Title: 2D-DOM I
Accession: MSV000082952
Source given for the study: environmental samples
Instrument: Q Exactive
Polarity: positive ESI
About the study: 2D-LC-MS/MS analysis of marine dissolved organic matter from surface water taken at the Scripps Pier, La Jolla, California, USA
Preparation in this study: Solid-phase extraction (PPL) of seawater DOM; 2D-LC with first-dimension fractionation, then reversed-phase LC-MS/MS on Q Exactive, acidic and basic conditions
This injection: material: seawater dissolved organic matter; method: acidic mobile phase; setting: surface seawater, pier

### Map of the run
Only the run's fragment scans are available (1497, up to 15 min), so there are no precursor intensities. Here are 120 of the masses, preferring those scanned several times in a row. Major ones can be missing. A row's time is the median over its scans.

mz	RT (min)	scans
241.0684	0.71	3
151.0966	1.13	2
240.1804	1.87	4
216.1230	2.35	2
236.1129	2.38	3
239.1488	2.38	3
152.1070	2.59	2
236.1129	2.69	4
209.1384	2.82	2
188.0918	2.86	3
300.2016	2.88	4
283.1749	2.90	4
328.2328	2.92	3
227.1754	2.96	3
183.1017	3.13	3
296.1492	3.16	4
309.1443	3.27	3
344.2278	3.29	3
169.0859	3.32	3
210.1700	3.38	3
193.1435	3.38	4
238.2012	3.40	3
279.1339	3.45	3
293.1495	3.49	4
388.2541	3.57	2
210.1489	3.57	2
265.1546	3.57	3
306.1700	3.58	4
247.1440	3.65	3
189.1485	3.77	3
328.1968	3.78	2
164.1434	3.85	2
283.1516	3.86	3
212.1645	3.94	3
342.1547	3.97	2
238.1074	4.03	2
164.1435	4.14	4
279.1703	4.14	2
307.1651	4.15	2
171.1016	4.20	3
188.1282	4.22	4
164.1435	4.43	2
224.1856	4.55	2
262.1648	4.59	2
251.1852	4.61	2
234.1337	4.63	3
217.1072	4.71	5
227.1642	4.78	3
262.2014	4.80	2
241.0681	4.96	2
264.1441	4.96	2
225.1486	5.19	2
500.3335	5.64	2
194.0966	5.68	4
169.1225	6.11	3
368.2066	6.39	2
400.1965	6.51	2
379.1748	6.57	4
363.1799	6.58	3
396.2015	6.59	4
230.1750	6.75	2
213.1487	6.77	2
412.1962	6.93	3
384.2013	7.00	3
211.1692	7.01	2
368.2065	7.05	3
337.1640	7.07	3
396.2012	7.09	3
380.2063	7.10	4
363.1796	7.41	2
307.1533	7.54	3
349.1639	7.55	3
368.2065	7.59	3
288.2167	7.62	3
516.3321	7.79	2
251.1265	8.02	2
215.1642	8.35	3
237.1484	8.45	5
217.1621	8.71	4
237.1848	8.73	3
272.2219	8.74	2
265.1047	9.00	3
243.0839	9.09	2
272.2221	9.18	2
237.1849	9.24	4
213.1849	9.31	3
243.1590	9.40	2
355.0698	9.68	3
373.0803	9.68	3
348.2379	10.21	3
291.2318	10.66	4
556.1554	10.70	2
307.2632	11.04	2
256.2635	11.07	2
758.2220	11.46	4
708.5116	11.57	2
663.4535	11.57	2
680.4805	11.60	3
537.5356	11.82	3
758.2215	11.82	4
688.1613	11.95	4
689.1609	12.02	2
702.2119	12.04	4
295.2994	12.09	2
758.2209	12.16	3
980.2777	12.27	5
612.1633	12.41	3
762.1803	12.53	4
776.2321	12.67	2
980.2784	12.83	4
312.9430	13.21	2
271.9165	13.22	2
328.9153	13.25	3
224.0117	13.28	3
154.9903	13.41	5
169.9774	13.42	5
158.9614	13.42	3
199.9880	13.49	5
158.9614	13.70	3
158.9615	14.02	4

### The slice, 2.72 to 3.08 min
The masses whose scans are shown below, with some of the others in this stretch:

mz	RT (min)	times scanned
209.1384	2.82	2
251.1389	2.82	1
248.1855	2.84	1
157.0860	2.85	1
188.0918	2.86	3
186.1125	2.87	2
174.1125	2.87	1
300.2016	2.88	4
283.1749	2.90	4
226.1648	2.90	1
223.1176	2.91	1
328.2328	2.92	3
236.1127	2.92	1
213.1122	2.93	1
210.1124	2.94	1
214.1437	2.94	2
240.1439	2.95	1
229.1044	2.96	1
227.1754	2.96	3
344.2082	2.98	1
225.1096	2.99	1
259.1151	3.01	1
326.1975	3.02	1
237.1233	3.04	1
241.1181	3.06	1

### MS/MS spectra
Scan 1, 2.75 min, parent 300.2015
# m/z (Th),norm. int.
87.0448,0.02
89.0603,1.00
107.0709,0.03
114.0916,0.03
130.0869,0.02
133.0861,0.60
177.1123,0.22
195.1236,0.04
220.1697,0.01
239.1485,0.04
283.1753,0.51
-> C12H26O7, seen as [M+NH4]+; assigned to Hexaethylene glycol, OCCOCCOCCOCCOCCOCCO. Confidence 0.95. Class: Organooxygen compounds.
Ranked candidates for C12H26O7 [M+NH4]+:
Hexaethylene glycol, OCCOCCOCCOCCOCCOCCO, p=95%
not listed, p=5%

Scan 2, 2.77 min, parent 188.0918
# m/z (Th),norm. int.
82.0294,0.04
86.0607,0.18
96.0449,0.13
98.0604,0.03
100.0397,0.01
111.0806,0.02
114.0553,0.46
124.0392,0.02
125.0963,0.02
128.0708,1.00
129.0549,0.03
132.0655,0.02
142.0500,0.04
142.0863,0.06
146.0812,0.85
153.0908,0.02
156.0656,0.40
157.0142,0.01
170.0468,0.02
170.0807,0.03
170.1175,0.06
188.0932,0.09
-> C8H14NO4+; most likely C8H13NO4 as [M+H]+. No structure assigned. Confidence 0.89.
Ranked candidates for C8H13NO4 [M+H]+:
methyl (2S,4R)-1-acetyl-4-hydroxypyrrolidine-2-carboxylate, COC(=O)C1CC(O)CN1C(C)=O, p=9%
methyl (Z)-2-acetamido-4-methoxybut-2-enoate, COCC=C(NC(C)=O)C(=O)OC, p=6%
not listed, p=85%

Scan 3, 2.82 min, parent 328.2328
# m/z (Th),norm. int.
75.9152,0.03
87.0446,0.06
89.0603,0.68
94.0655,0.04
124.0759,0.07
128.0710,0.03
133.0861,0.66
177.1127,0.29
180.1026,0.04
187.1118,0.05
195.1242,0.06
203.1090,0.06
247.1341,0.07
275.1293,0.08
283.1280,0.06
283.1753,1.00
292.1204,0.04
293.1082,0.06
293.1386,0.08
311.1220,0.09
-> C14H34NO7+; most likely C14H30O7 as [M+NH4]+. No structure assigned. Confidence 0.95. Class: Organooxygen compounds.

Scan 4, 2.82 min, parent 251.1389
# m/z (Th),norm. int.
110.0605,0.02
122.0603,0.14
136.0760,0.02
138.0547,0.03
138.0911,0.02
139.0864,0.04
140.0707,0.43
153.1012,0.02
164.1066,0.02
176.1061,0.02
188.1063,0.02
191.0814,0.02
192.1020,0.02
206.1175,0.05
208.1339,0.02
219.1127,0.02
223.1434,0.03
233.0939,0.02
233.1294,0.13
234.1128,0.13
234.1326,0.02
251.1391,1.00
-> C13H19N2O3+; most likely C13H18N2O3 as [M+H]+. No structure assigned. Confidence 0.85.
Ranked candidates for C13H18N2O3 [M+H]+:
Cladosin C (major tautomer), CC(C)=C1NC(=O)C(C(=N)C=CCC(C)O)=C1O, p=13%
not listed, p=87%

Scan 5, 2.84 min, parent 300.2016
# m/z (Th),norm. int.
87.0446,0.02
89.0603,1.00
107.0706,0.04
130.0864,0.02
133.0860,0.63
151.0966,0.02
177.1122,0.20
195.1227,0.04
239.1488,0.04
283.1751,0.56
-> C12H26O7, seen as [M+NH4]+; assigned to Hexaethylene glycol, OCCOCCOCCOCCOCCOCCO. Confidence 0.95. Class: Organooxygen compounds.
Ranked candidates for C12H26O7 [M+NH4]+:
Hexaethylene glycol, OCCOCCOCCOCCOCCOCCO, p=95%
not listed, p=5%

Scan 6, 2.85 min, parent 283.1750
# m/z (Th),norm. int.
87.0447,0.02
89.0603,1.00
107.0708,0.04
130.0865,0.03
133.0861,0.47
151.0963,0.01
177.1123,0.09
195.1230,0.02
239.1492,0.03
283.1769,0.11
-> Comes out with scan 1, and together they fit one molecule, C12H26O7, as [M+NH4]+ there and [M+H]+ here. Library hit: Hexaethylene glycol; C12H26O7; [M+H]+; OCCOCCOCCOCCOCCOCCO. Belongs to Organic oxygen compounds / Organooxygen compounds.

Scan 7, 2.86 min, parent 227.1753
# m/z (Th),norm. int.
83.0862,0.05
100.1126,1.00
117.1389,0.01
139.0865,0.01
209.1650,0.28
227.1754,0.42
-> The ion is C12H23N2O2+. Confidence 1.00.

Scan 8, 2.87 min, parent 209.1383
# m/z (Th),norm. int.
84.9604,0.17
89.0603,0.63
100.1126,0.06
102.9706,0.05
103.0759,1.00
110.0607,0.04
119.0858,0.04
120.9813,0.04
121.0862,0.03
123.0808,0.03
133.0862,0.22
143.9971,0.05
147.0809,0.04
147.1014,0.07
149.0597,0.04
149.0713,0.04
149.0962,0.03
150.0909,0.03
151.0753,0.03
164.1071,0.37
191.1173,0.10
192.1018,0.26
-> Tentatively COCCOCCOCCOCCO (C9H20O5, [M+H]+). Confidence 0.67. Class: Organooxygen compounds. This scan alone may not settle the call.
Ranked candidates for C9H20O5 [M+H]+:
COCCOCCOCCOCCO, p=67%
not listed, p=33%

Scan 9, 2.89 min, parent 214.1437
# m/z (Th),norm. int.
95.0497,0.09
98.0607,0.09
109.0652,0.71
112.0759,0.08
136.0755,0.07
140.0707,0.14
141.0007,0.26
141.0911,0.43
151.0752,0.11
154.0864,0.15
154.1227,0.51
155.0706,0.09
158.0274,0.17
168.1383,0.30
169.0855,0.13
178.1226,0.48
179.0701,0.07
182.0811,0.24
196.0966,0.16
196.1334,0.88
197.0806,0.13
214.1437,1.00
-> The ion is C11H20NO3+. Confidence 0.99.

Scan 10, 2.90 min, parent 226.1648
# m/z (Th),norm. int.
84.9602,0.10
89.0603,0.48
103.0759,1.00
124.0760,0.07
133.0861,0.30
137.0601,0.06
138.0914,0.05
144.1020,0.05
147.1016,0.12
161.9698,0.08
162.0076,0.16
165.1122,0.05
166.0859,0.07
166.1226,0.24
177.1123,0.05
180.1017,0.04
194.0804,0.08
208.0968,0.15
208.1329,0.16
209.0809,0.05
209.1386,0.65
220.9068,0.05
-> Elutes with scan 8, and together they fit one molecule, C9H20O5, as [M+H]+ there and [M+NH4]+ here. Losses from the precursor: NH3 to 209.1386. Tentatively COCCOCCOCCOCCO (C9H20O5, [M+NH4]+). Confidence 0.67. Class: Organooxygen compounds.
Ranked candidates for C9H20O5 [M+NH4]+:
COCCOCCOCCOCCO, p=67%
not listed, p=33%

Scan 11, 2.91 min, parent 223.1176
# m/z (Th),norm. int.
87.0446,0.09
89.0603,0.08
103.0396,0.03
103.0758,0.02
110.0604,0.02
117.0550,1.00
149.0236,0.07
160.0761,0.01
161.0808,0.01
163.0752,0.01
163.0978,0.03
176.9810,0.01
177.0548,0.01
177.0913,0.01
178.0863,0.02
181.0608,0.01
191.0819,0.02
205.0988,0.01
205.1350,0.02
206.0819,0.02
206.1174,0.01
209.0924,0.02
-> C9H19O6+; most likely C9H18O6 as [M+H]+. No structure assigned. This scan alone may not settle the call. Confidence 0.93.

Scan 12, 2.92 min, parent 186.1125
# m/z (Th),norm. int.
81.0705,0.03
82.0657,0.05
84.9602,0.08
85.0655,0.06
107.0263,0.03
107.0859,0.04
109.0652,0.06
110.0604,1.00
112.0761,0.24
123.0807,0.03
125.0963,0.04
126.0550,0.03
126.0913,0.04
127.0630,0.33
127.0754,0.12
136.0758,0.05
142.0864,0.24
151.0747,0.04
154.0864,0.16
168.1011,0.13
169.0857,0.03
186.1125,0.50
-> The ion is C9H16NO3+. Confidence 0.99.

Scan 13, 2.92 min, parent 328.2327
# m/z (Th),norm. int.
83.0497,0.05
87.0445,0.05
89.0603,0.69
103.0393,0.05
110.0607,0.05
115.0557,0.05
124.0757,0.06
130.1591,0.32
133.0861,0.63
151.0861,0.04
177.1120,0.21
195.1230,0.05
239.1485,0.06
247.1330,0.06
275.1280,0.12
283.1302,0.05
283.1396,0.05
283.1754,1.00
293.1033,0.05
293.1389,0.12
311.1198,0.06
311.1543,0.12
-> Losses from the precursor: C2H7N to 283.1754. Best ion formula, uncertain: C14H34NO7+. This scan alone may not settle the call. Confidence 0.80.

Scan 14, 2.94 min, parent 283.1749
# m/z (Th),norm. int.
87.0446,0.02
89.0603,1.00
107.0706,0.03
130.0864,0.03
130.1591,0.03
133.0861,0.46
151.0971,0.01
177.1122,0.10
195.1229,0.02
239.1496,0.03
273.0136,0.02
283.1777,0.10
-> Comes out with scan 1, and the two masses fit one molecule, C12H26O7, as [M+NH4]+ there and [M+H]+ here. Putatively Hexaethylene glycol (C12H26O7, [M+H]+): OCCOCCOCCOCCOCCOCCO. Belongs to Organic oxygen compounds / Organooxygen compounds.

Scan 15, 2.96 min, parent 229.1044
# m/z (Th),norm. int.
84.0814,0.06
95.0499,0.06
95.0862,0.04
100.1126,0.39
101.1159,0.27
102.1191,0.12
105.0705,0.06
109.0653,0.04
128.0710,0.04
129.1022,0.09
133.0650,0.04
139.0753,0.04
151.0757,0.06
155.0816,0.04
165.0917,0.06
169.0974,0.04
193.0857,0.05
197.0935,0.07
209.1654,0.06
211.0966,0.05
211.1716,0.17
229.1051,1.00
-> Small ions: 169.0974 C8H13N2O2+, 155.0816 C7H11N2O2+, 105.0705 C8H9+.

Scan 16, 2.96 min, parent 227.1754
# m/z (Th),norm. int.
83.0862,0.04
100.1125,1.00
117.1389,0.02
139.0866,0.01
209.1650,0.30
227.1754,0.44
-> The ion is C12H23N2O2+. Confidence 1.00.

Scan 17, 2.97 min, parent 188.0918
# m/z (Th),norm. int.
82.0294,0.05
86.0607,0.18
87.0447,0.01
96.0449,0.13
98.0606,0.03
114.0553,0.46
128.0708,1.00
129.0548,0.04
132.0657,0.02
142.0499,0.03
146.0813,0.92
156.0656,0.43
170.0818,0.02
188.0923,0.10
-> The ion is C8H14NO4+. Confidence 1.00.

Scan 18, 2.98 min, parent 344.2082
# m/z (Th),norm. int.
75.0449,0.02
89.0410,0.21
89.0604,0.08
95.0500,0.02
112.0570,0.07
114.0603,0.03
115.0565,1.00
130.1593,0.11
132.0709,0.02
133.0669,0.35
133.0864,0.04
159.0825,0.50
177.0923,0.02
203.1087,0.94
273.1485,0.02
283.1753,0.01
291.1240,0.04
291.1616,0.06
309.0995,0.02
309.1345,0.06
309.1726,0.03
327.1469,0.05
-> Small ions: 130.1593 C8H20N+, 89.0604 C4H9O2+.

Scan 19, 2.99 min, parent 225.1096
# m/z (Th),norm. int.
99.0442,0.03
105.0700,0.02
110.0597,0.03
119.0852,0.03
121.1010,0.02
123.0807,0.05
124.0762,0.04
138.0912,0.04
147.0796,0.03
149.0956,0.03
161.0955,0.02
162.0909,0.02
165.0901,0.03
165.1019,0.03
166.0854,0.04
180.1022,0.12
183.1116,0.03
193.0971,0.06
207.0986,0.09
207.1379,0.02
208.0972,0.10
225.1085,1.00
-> Losses from the precursor: H2O to 207.0986, C2H4O2 to 165.0901. Small ions: 99.0442 C5H7O2+.

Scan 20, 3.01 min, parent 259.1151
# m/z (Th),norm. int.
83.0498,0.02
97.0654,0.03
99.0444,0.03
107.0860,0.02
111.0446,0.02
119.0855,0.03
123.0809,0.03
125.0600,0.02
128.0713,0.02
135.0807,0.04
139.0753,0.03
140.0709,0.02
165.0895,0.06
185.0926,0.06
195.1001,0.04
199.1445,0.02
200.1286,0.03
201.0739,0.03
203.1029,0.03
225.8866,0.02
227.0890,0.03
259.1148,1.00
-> Losses from the precursor: CH4O to 227.0890, CH2O2 + H2O to 195.1001. Best ion formula, uncertain: C10H20NaO6+. Confidence 0.54.
Ranked candidates for C10H20O6 [M+Na]+:
2,3,4,6-tetra-o-methyl-galactose, COCC(O)C(OC)C(OC)C(C=O)OC, p=13%
COCC1OC(O)C(OC)C(OC)C1OC, p=4%
not listed, p=83%

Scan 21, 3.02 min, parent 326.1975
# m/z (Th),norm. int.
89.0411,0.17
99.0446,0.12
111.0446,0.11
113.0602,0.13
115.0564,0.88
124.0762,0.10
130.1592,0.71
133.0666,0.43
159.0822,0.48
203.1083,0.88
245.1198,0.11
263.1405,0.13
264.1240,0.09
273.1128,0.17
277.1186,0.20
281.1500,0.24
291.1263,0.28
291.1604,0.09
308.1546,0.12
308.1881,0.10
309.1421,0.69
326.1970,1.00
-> Losses from the precursor: H2O to 308.1881, H2O + NH3 to 291.1604. Small ions: 130.1592 C8H20N+, 124.0762 C7H10NO+, 113.0602 C6H9O2+, 111.0446 C6H7O2+, 99.0446 C5H7O2+.

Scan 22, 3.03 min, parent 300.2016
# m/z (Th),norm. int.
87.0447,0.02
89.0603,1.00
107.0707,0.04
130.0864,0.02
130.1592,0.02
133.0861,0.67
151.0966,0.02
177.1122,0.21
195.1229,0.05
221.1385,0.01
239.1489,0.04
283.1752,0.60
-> C12H26O7, seen as [M+NH4]+; assigned to Hexaethylene glycol, OCCOCCOCCOCCOCCOCCO. Confidence 0.95. Class: Organooxygen compounds.
Ranked candidates for C12H26O7 [M+NH4]+:
Hexaethylene glycol, OCCOCCOCCOCCOCCOCCO, p=95%
not listed, p=5%

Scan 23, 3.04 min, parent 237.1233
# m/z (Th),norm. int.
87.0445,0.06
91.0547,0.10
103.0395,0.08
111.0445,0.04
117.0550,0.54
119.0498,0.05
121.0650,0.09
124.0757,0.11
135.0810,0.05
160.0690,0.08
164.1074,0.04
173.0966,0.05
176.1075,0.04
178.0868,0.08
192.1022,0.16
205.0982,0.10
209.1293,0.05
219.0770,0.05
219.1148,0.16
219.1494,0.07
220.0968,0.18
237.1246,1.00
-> Losses from the precursor: NH3 to 220.0968, CH4O to 205.0982, CH3NO to 192.1022. Likely Cyclobarbital, CCC1(C2=CCCCC2)C(=O)NC(=O)NC1=O (C12H16N2O3, [M+H]+). Confidence 0.79.
Ranked candidates for C12H16N2O3 [M+H]+:
Cyclobarbital, CCC1(C2=CCCCC2)C(=O)NC(=O)NC1=O, p=79%
2,5-diamino-1-(4-hydroxyphenyl)hexane-3,4-dione, CC(N)C(=O)C(=O)C(N)Cc1ccc(O)cc1, p=3%
not listed, p=18%

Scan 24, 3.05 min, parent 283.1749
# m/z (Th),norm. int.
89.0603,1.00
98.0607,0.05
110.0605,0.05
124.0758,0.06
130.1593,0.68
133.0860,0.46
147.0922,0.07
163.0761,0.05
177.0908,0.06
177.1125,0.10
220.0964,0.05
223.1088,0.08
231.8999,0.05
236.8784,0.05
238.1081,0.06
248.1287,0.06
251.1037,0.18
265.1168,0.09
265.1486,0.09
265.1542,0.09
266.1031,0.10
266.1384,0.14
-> This mass peaks at the same time as that of scan 1, and the two masses fit one molecule, C12H26O7, as [M+NH4]+ there and [M+H]+ here. Tentatively Hexaethylene glycol, OCCOCCOCCOCCOCCOCCO (C12H26O7, [M+H]+). Confidence 0.62.
Ranked candidates for C12H26O7 [M+H]+:
Hexaethylene glycol, OCCOCCOCCOCCOCCOCCO, p=62%
not listed, p=38%

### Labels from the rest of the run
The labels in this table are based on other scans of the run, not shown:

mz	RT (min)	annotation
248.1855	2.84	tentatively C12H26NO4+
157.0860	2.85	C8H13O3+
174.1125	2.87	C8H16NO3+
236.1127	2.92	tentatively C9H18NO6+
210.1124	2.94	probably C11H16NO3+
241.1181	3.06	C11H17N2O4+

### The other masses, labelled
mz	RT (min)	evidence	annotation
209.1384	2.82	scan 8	tentatively COCCOCCOCCOCCO, C9H20O5 [M+H]+, usually a lab contaminant
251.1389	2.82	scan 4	probably C13H18N2O3 [M+H]+
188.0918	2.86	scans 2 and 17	probably C8H13NO4 [M+H]+
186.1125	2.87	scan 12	C9H16NO3+
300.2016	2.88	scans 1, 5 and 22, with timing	probably [M+NH4]+ of the molecule that gives 283.1749 (putatively Hexaethylene glycol), usually a lab contaminant
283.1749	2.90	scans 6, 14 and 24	putatively Hexaethylene glycol, C12H26O7 [M+H]+, usually a lab contaminant
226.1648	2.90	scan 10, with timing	probably [M+NH4]+ of the molecule that gives 209.1384 (tentatively COCCOCCOCCOCCO), usually a lab contaminant
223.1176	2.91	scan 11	probably C9H18O6 [M+H]+
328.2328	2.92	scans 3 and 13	probably C14H30O7 [M+NH4]+
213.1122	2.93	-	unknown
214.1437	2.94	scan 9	C11H20NO3+
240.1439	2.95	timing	probably [M+NH4]+ of the molecule that gives 223.1176 (C9H18O6)
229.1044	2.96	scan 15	unknown
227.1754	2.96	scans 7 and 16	C12H23N2O2+
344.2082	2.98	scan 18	unknown
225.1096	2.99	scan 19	unknown
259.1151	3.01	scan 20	tentatively C10H20NaO6+
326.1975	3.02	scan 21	unknown
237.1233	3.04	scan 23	likely Cyclobarbital, C12H16N2O3 [M+H]+

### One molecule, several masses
- At 2.82 min, 2 masses probably come from one molecule, tentatively COCCOCCOCCOCCO (C9H20O5), usually a lab contaminant: 209.1384 [M+H]+ and 226.1648 [M+NH4]+.
- At 2.90 min, 2 masses probably come from one molecule, putatively Hexaethylene glycol (C12H26O7), usually a lab contaminant: 283.1749 [M+H]+ and 300.2016 [M+NH4]+.
- At 2.91 min, 2 masses probably come from one molecule, C9H18O6: 223.1176 [M+H]+ and 240.1439 [M+NH4]+.